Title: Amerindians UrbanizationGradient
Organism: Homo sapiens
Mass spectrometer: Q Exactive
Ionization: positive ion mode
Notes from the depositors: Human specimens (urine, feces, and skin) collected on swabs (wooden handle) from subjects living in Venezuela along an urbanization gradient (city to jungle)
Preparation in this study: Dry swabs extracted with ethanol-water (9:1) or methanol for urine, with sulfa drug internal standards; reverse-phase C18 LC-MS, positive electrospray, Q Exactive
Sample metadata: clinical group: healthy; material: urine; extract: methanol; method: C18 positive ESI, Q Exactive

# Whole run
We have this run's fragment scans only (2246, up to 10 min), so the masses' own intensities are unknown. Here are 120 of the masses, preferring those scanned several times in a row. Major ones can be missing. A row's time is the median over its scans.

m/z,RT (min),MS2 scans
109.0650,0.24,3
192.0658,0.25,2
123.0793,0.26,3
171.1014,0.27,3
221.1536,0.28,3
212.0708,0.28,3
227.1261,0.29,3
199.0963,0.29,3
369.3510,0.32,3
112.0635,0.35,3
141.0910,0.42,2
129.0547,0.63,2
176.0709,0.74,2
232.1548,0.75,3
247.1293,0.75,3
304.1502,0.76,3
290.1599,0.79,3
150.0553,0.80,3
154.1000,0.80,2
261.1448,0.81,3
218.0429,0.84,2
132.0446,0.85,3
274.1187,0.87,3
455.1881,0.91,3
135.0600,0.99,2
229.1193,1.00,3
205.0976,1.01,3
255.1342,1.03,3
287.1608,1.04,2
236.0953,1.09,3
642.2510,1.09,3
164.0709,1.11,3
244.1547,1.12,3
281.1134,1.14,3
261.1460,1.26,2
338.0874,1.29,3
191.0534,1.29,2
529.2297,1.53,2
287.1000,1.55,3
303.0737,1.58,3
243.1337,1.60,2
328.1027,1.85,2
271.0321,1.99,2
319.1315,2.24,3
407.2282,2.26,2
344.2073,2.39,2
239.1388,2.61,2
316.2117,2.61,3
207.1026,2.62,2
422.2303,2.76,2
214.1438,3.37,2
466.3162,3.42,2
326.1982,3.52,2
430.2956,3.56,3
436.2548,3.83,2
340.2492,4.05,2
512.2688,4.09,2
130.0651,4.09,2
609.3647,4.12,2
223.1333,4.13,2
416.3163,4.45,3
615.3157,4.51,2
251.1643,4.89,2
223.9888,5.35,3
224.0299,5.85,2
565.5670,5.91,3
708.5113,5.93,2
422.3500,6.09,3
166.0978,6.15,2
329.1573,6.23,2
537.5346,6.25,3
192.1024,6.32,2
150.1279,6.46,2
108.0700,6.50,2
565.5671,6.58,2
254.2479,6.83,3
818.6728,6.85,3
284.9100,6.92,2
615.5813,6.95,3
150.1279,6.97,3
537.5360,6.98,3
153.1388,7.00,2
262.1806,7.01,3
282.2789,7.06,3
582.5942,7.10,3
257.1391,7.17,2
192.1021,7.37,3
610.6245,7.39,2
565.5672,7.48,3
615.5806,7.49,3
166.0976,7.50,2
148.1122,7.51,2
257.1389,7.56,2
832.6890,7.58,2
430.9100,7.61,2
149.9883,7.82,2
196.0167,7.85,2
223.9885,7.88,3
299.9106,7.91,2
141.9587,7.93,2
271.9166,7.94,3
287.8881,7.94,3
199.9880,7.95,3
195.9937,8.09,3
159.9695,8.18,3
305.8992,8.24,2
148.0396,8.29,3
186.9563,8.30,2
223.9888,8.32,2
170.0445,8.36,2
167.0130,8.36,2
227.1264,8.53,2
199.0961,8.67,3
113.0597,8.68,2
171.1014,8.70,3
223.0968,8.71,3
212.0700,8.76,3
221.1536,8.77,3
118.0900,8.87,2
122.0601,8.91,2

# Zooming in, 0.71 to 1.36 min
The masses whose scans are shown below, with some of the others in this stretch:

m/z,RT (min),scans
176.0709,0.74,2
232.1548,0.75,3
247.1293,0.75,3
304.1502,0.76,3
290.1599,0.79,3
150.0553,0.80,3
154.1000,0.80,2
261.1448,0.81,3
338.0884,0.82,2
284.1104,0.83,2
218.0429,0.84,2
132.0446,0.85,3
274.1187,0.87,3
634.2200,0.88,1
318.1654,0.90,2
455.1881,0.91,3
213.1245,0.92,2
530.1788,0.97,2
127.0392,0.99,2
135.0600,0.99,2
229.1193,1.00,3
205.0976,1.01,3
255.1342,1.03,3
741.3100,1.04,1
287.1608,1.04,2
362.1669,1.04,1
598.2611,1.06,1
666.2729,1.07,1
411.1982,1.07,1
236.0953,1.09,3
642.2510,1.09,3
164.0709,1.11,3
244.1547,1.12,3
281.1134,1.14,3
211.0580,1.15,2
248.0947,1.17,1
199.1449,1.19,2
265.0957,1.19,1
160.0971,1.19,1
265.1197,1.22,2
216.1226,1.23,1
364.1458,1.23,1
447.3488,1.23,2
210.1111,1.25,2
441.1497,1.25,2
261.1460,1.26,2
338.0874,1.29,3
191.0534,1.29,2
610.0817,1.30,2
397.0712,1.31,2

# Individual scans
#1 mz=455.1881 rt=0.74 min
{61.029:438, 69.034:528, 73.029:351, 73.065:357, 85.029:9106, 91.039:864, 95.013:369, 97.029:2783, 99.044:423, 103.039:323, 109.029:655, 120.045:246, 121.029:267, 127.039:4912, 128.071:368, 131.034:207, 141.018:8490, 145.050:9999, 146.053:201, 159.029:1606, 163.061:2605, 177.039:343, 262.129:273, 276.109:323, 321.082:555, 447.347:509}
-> Ion C17H31N2O12+, likely [M+NH4]+ of C17H27NO12; structure open. Confidence 0.98. Likely class: Organooxygen compounds.
Peak formulas, by exact mass:
  m/z 61.029 C2H5O2+
  m/z 69.034 C4H5O+
  m/z 85.029 C4H5O2+
  m/z 91.039 C3H7O3+
  m/z 97.029 C5H5O2+
  m/z 99.044 C5H7O2+
  m/z 109.029 C6H5O2+
  m/z 127.039 C6H7O3+
  m/z 141.018 C6H5O4+
  m/z 145.050 C6H9O4+
  m/z 159.029 C6H7O5+
  m/z 163.061 C6H11O5+
  m/z 321.082 C12H17O10+

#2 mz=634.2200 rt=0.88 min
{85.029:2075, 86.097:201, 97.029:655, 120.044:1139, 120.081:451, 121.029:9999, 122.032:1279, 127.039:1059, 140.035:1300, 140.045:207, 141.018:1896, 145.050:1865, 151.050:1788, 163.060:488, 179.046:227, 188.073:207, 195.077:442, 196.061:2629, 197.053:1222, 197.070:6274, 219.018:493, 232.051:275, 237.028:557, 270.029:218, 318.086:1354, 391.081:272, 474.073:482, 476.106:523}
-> Best ion formula, uncertain: C23H40NO19+. Confidence 0.66.
Chance of each structure for C23H39NO19 [M+H]+:
  0.36 Glycan 3'-Sialyllactose, CC(=O)NC1C(O)CC(OC2C(O)C(CO)OC(OC3C(CO)OC(O)C(O)C3O)C2O)(C(=O)O)OC1C(O)C(O)CO
  0.06 3'-Sialyllactose, CC(=O)NC1C(O)CC(OC2C(O)C(CO)OC(OC(C(O)CO)C(O)C(O)C=O)C2O)(C(=O)O)OC1C(O)C(O)CO
  0.58 none of these
Peak formulas, by exact mass:
  m/z 85.029 C4H5O2+
  m/z 97.029 C5H5O2+
  m/z 120.044 C7H6NO+
  m/z 120.081 C8H10N+
  m/z 121.029 C7H5O2+
  m/z 127.039 C6H7O3+
  m/z 140.035 C6H6NO3+
  m/z 141.018 C6H5O4+
  m/z 145.050 C6H9O4+
  m/z 163.060 C6H11O5+
  m/z 196.061 C9H10NO4+
  m/z 197.070 C9H11NO4+•
  m/z 474.073 C14H20NO17+

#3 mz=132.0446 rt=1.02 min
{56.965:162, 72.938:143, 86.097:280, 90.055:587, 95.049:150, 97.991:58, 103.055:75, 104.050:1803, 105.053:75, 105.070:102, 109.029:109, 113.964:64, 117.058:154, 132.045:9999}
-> Ion formula C8H6NO+; adduct and structure open. Another ion of the same compound would help confirm this. Confidence 0.95.
Peak formulas, by exact mass:
  m/z 104.050 C7H6N+ loss of CO
  m/z 132.045 C8H6NO+ precursor

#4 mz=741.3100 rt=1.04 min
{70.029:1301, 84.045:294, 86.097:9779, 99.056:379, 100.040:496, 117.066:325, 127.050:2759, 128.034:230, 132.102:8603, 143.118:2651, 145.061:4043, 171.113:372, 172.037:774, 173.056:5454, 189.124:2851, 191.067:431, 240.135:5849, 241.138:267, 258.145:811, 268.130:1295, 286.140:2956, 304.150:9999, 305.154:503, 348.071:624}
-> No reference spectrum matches. No formula scored well. Fragments with one fitting formula: 145.061 C5H9N2O3+, 143.118 C7H15N2O+, 127.050 C5H7N2O2+, 86.097 C5H12N+, 70.029 C3H4NO+. Possible markers: 86.097 (leucine or isoleucine immonium).

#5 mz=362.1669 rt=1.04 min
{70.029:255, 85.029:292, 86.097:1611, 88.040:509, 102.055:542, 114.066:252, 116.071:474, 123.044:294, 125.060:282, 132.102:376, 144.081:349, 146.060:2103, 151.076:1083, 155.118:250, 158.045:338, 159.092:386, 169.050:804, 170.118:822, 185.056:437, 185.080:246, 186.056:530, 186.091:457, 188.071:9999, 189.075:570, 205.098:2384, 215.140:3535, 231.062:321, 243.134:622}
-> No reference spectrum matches. No formula scored well. Fragments with one fitting formula: 102.055 C4H8NO2+, 88.040 C3H6NO2+, 86.097 C5H12N+. Possible markers: 86.097 (leucine or isoleucine immonium).

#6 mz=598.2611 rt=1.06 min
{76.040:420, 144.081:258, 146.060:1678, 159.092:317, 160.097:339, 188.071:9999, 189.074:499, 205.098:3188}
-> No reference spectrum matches. Formula candidates: C27H40N3O12+, score 0.13.

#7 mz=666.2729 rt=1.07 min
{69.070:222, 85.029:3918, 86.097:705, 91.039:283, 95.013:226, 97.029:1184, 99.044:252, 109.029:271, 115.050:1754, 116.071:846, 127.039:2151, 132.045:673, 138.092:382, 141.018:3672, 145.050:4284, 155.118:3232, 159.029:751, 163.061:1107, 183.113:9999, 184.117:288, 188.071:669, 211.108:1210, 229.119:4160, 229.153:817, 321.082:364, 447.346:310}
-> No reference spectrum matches. Formula candidates: C27H44N3O16+, score 0.23. Fragments with one fitting formula: 155.118 C8H15N2O+, 116.071 C5H10NO2+, 115.050 C4H7N2O2+, 97.029 C5H5O2+, 86.097 C5H12N+, 85.029 C4H5O2+.

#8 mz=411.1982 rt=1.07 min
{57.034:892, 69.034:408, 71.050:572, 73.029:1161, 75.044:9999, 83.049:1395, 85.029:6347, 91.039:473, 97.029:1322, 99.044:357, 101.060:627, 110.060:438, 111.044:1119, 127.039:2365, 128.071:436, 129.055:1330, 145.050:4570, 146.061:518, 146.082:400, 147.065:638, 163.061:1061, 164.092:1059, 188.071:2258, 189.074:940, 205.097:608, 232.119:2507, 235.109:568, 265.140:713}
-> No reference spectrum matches. Formula candidates: C17H35N2O5S2+, score 0.14. Fragments with one fitting formula: 85.029 C4H5O2+, 83.049 C5H7O+, 75.044 C3H7O2+, 73.029 C3H5O2+, 71.050 C4H7O+, 57.034 C3H5O+.

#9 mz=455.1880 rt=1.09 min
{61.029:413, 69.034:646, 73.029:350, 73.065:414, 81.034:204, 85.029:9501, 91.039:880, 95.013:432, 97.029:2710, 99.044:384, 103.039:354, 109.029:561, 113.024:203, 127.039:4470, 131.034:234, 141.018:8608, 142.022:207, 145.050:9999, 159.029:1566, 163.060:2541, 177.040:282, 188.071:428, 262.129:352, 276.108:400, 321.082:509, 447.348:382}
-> Ion C17H31N2O12+, likely [M+NH4]+ of C17H27NO12; structure open. Confidence 0.98. Likely class: Organooxygen compounds.
Peak formulas, by exact mass:
  m/z 61.029 C2H5O2+
  m/z 69.034 C4H5O+
  m/z 73.065 C4H9O+
  m/z 85.029 C4H5O2+
  m/z 91.039 C3H7O3+
  m/z 95.013 C5H3O2+
  m/z 97.029 C5H5O2+
  m/z 109.029 C6H5O2+
  m/z 127.039 C6H7O3+
  m/z 141.018 C6H5O4+
  m/z 145.050 C6H9O4+
  m/z 159.029 C6H7O5+
  m/z 163.060 C6H11O5+
  m/z 188.071 C11H10NO2+
  m/z 321.082 C12H17O10+

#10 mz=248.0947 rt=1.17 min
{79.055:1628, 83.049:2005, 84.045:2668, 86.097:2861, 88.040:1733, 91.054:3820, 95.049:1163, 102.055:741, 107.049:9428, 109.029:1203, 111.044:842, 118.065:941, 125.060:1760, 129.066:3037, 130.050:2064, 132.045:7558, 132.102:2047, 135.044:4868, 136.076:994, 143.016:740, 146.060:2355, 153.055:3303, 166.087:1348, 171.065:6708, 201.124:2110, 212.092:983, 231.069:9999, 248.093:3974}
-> Ion formula C10H18NO4S+; adduct and structure open. Confidence 0.97.
Peak formulas, by exact mass:
  m/z 79.055 C6H7+
  m/z 83.049 C5H7O+
  m/z 91.054 C7H7+
  m/z 95.049 C6H7O+
  m/z 107.049 C7H7O+
  m/z 109.029 C6H5O2+
  m/z 111.044 C6H7O2+
  m/z 125.060 C7H9O2+
  m/z 135.044 C8H7O2+
  m/z 143.016 C6H7O2S+
  m/z 153.055 C8H9O3+
  m/z 166.087 C9H12NO2+
  m/z 171.065 C8H11O4+ loss of C2H7NS
  m/z 212.092 C10H14NO4+
  m/z 231.069 C10H15O4S+ loss of NH3
  m/z 248.093 C10H18NO4S+ precursor

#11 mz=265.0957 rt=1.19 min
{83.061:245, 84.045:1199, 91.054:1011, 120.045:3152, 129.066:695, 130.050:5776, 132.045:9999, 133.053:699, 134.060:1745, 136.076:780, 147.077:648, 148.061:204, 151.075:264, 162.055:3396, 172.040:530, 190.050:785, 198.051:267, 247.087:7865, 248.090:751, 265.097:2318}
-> Ion C16H13N2O2+, likely [M+H]+ of C16H12N2O2; structure open. Confidence 0.99.
Chance of each structure for C16H12N2O2 [M+H]+:
  0.11 2-(3-oxo-1,2-dihydroindol-2-yl)-1,2-dihydroindol-3-one, O=C1c2ccccc2NC1C1Nc2ccccc2C1=O
  0.03 1-(3-oxo-1,2-dihydroindol-2-yl)-2H-indol-3-one, O=C1CN(C2Nc3ccccc3C2=O)c2ccccc21
  0.86 none of these
Peak formulas, by exact mass:
  m/z 84.045 C4H6NO+
  m/z 91.054 C7H7+
  m/z 120.045 C7H6NO+
  m/z 132.045 C8H6NO+
  m/z 134.060 C8H8NO+
  m/z 162.055 C9H8NO2+
  m/z 172.040 C10H6NO2+ loss of C6H7N
  m/z 247.087 C16H11N2O+ loss of H2O
  m/z 265.097 C16H13N2O2+ precursor

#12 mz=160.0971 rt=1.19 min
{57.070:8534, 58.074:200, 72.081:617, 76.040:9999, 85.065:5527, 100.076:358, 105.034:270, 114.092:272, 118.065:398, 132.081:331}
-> Ion C7H14NO3+, likely [M+H]+ of C7H13NO3; structure open. Confidence 0.99. Likely class: Carboxylic acids and derivatives.
Chance of each structure for C7H13NO3 [M+H]+:
  0.18 Gly-C5:0, CCCCC(=O)NCC(=O)O
  0.08 Isovalerylglycine, CC(C)CC(=O)NCC(=O)O
  0.74 none of these
Peak formulas, by exact mass:
  m/z 57.070 C4H9+
  m/z 72.081 C4H10N+ loss of C3H4O3
  m/z 76.040 C2H6NO2+ loss of C5H8O
  m/z 85.065 C5H9O+ loss of C2H5NO2

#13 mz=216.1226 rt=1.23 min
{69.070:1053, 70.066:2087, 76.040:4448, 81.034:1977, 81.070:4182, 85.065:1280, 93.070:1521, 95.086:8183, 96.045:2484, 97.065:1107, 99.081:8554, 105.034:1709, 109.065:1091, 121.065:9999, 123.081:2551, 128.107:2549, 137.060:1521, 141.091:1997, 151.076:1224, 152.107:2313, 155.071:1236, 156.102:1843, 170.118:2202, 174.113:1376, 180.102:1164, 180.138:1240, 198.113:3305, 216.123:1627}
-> Ion C10H18NO4+, likely [M+H]+ of C10H17NO4; structure open. Confidence 0.93. Likely class: Carboxylic acids and derivatives.
Peak formulas, by exact mass:
  m/z 69.070 C5H9+
  m/z 70.066 C4H8N+
  m/z 76.040 C2H6NO2+
  m/z 81.034 C5H5O+
  m/z 81.070 C6H9+
  m/z 85.065 C5H9O+
  m/z 93.070 C7H9+
  m/z 95.086 C7H11+
  m/z 96.045 C5H6NO+
  m/z 97.065 C6H9O+
  m/z 99.081 C6H11O+
  m/z 105.034 C7H5O+
  m/z 109.065 C7H9O+
  m/z 121.065 C8H9O+
  m/z 123.081 C8H11O+ loss of C2H7NO3
  m/z 128.107 C7H14NO+ loss of C3H4O3
  m/z 137.060 C8H9O2+
  m/z 141.091 C8H13O2+ loss of C2H5NO2
  m/z 151.076 C9H11O2+
  m/z 152.107 C9H14NO+ loss of CH2O2 + H2O
  m/z 155.071 C8H11O3+ loss of C2H7NO
  m/z 156.102 C8H14NO2+ loss of C2H4O2
  m/z 170.118 C9H16NO2+ loss of CH2O2
  m/z 174.113 C8H16NO3+ loss of C2H2O
  m/z 180.102 C10H14NO2+ loss of 2 H2O
  m/z 198.113 C10H16NO3+ loss of H2O
  m/z 216.123 C10H18NO4+ precursor

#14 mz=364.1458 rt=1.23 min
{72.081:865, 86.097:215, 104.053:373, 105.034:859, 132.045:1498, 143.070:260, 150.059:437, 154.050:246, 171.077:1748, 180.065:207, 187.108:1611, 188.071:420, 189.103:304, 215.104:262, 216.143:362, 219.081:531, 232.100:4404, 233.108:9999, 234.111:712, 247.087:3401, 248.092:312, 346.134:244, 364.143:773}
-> Ion C24H18N3O+, likely [M+H]+ of C24H17N3O; structure open. Confidence 0.95. Likely class: Indoles and derivatives.
Peak formulas, by exact mass:
  m/z 105.034 C7H5O+
  m/z 132.045 C8H6NO+
  m/z 219.081 C16H11O+
  m/z 232.100 C16H12N2+•
  m/z 233.108 C16H13N2+
  m/z 247.087 C16H11N2O+
  m/z 364.143 C24H18N3O+ precursor

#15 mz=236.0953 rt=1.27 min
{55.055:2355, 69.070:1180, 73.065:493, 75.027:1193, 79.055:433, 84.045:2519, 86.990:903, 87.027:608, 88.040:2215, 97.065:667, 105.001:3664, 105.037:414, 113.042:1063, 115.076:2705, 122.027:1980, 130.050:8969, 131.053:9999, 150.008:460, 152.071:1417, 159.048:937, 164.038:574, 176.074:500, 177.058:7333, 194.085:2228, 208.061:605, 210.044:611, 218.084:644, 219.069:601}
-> Ion C9H18NO4S+, likely [M+H]+ of C9H17NO4S; structure open. Confidence 0.99. Likely class: Carboxylic acids and derivatives.
Chance of each structure for C9H17NO4S [M+H]+:
  0.12 2-acetamido-3-(4-hydroxybutan-2-ylsulfanyl)propanoic acid, CC(=O)NC(CSC(C)CCO)C(=O)O
  0.05 CC(=O)NC(CSCC(C)CO)C(=O)O
  0.83 none of these
Peak formulas, by exact mass:
  m/z 55.055 C4H7+
  m/z 69.070 C5H9+
  m/z 73.065 C4H9O+
  m/z 75.027 C3H7S+
  m/z 79.055 C6H7+
  m/z 84.045 C4H6NO+
  m/z 86.990 C3H3OS+
  m/z 87.027 C4H7S+
  m/z 88.040 C3H6NO2+
  m/z 97.065 C6H9O+
  m/z 105.001 C3H5O2S+
  m/z 105.037 C4H9OS+
  m/z 113.042 C6H9S+
  m/z 115.076 C6H11O2+
  m/z 122.027 C3H8NO2S+
  m/z 130.050 C5H8NO3+
  m/z 131.053 C6H11OS+
  m/z 152.071 C8H10NO2+
  m/z 159.048 C7H11O2S+ loss of C2H7NO2
  m/z 164.038 C5H10NO3S+ loss of C4H8O
  m/z 176.074 C7H14NO2S+ loss of C2H4O2
  m/z 177.058 C7H13O3S+ loss of C2H5NO
  m/z 194.085 C7H16NO3S+ loss of C2H2O
  m/z 218.084 C9H16NO3S+ loss of H2O
  m/z 219.069 C9H15O4S+ loss of NH3

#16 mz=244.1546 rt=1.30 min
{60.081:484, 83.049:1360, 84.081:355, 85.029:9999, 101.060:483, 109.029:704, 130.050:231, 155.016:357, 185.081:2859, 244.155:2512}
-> Ion formula C12H22NO4+; adduct and structure open. Confidence 1.00. Likely class: Fatty Acyls.
Peak formulas, by exact mass:
  m/z 60.081 C3H10N+
  m/z 83.049 C5H7O+
  m/z 85.029 C4H5O2+
  m/z 101.060 C5H9O2+
  m/z 109.029 C6H5O2+
  m/z 185.081 C9H13O4+ loss of C3H9N
  m/z 244.155 C12H22NO4+ precursor

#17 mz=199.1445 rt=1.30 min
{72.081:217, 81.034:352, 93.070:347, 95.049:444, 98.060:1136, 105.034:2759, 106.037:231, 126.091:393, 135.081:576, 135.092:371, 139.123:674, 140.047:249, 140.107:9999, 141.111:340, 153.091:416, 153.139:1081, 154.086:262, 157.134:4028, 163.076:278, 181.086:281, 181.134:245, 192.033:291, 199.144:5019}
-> Ion formula C10H19N2O2+; adduct and structure open. Confidence 0.99.
Peak formulas, by exact mass:
  m/z 95.049 C6H7O+
  m/z 98.060 C5H8NO+
  m/z 105.034 C7H5O+
  m/z 135.081 C9H11O+
  m/z 139.123 C8H15N2+ loss of C2H4O2
  m/z 140.107 C8H14NO+ loss of C2H5NO
  m/z 153.091 C9H13O2+ loss of CH6N2
  m/z 153.139 C9H17N2+ loss of CH2O2
  m/z 157.134 C8H17N2O+ loss of C2H2O
  m/z 199.144 C10H19N2O2+ precursor

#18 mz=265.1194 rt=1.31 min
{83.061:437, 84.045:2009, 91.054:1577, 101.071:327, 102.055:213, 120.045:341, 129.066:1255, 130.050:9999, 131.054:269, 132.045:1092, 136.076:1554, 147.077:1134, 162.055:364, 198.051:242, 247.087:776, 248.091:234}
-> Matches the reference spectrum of Phenylacetylglutamine. Formula C13H16N2O4, ion [M+H]+, structure NC(=O)CCC(NC(=O)Cc1ccccc1)C(=O)O. (Carboxylic acids and derivatives).
Peak formulas, by exact mass:
  m/z 83.061 C4H7N2+
  m/z 84.045 C4H6NO+
  m/z 91.054 C7H7+ benzyl/tropylium
  m/z 101.071 C4H9N2O+
  m/z 102.055 C4H8NO2+
  m/z 129.066 C5H9N2O2+
  m/z 130.050 C5H8NO3+ (piece *C(CCC(N)=O)C(=O)O)
  m/z 136.076 C8H10NO+ (piece *NC(=O)Cc1ccccc1)
  m/z 147.077 C5H11N2O3+ (piece *NC(CCC(N)=O)C(=O)O)

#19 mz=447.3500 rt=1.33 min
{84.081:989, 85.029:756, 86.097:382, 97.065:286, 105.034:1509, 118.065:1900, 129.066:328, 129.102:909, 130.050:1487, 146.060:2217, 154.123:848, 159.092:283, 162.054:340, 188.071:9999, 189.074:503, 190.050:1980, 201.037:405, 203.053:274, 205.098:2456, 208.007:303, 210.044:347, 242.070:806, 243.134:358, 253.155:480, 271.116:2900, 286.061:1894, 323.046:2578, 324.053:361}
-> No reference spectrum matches. No formula scored well. Fragments with one fitting formula: 154.123 C9H16NO+, 130.050 C5H8NO3+, 118.065 C8H8N+, 85.029 C4H5O2+, 84.081 C5H10N+.

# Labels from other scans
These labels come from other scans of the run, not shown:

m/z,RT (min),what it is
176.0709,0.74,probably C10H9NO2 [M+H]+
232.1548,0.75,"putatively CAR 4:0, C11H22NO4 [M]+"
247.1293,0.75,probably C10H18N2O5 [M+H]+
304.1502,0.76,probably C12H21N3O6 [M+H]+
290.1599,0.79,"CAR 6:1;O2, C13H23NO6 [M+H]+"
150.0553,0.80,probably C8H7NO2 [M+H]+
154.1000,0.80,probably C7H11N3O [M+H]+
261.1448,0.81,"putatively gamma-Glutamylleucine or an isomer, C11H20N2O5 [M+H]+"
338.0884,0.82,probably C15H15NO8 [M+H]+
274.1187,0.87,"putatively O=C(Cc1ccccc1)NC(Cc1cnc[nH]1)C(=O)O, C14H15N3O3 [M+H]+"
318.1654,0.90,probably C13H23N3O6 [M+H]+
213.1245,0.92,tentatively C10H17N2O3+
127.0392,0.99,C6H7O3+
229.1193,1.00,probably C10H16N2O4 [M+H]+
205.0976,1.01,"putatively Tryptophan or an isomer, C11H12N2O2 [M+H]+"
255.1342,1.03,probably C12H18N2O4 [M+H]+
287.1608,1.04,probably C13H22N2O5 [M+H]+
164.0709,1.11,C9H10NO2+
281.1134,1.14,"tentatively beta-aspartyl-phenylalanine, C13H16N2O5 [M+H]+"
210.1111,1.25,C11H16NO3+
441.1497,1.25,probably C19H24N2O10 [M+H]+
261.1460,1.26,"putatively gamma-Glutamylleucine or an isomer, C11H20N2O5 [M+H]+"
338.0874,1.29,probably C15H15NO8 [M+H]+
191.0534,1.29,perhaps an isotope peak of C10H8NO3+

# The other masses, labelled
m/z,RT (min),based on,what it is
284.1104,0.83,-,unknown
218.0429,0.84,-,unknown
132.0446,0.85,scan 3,probably C8H6NO+
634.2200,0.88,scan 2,tentatively C23H40NO19+
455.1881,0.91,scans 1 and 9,probably C17H27NO12 [M+NH4]+
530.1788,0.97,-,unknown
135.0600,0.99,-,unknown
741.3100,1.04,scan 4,unknown
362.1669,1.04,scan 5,unknown
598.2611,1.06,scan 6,unknown
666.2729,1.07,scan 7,unknown
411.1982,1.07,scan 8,unknown
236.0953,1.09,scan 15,probably C9H17NO4S [M+H]+
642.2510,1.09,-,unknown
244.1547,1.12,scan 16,C12H22NO4+
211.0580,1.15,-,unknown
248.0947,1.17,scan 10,C10H18NO4S+
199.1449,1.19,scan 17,C10H19N2O2+
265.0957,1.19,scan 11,probably C16H12N2O2 [M+H]+
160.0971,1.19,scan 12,probably C7H13NO3 [M+H]+
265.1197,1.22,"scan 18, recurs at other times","putatively Phenylacetylglutamine, C13H16N2O4 [M+H]+ (perhaps background, or a peak's tail)"
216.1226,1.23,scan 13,probably C10H17NO4 [M+H]+
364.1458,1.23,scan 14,probably C24H17N3O [M+H]+
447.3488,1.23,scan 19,unknown
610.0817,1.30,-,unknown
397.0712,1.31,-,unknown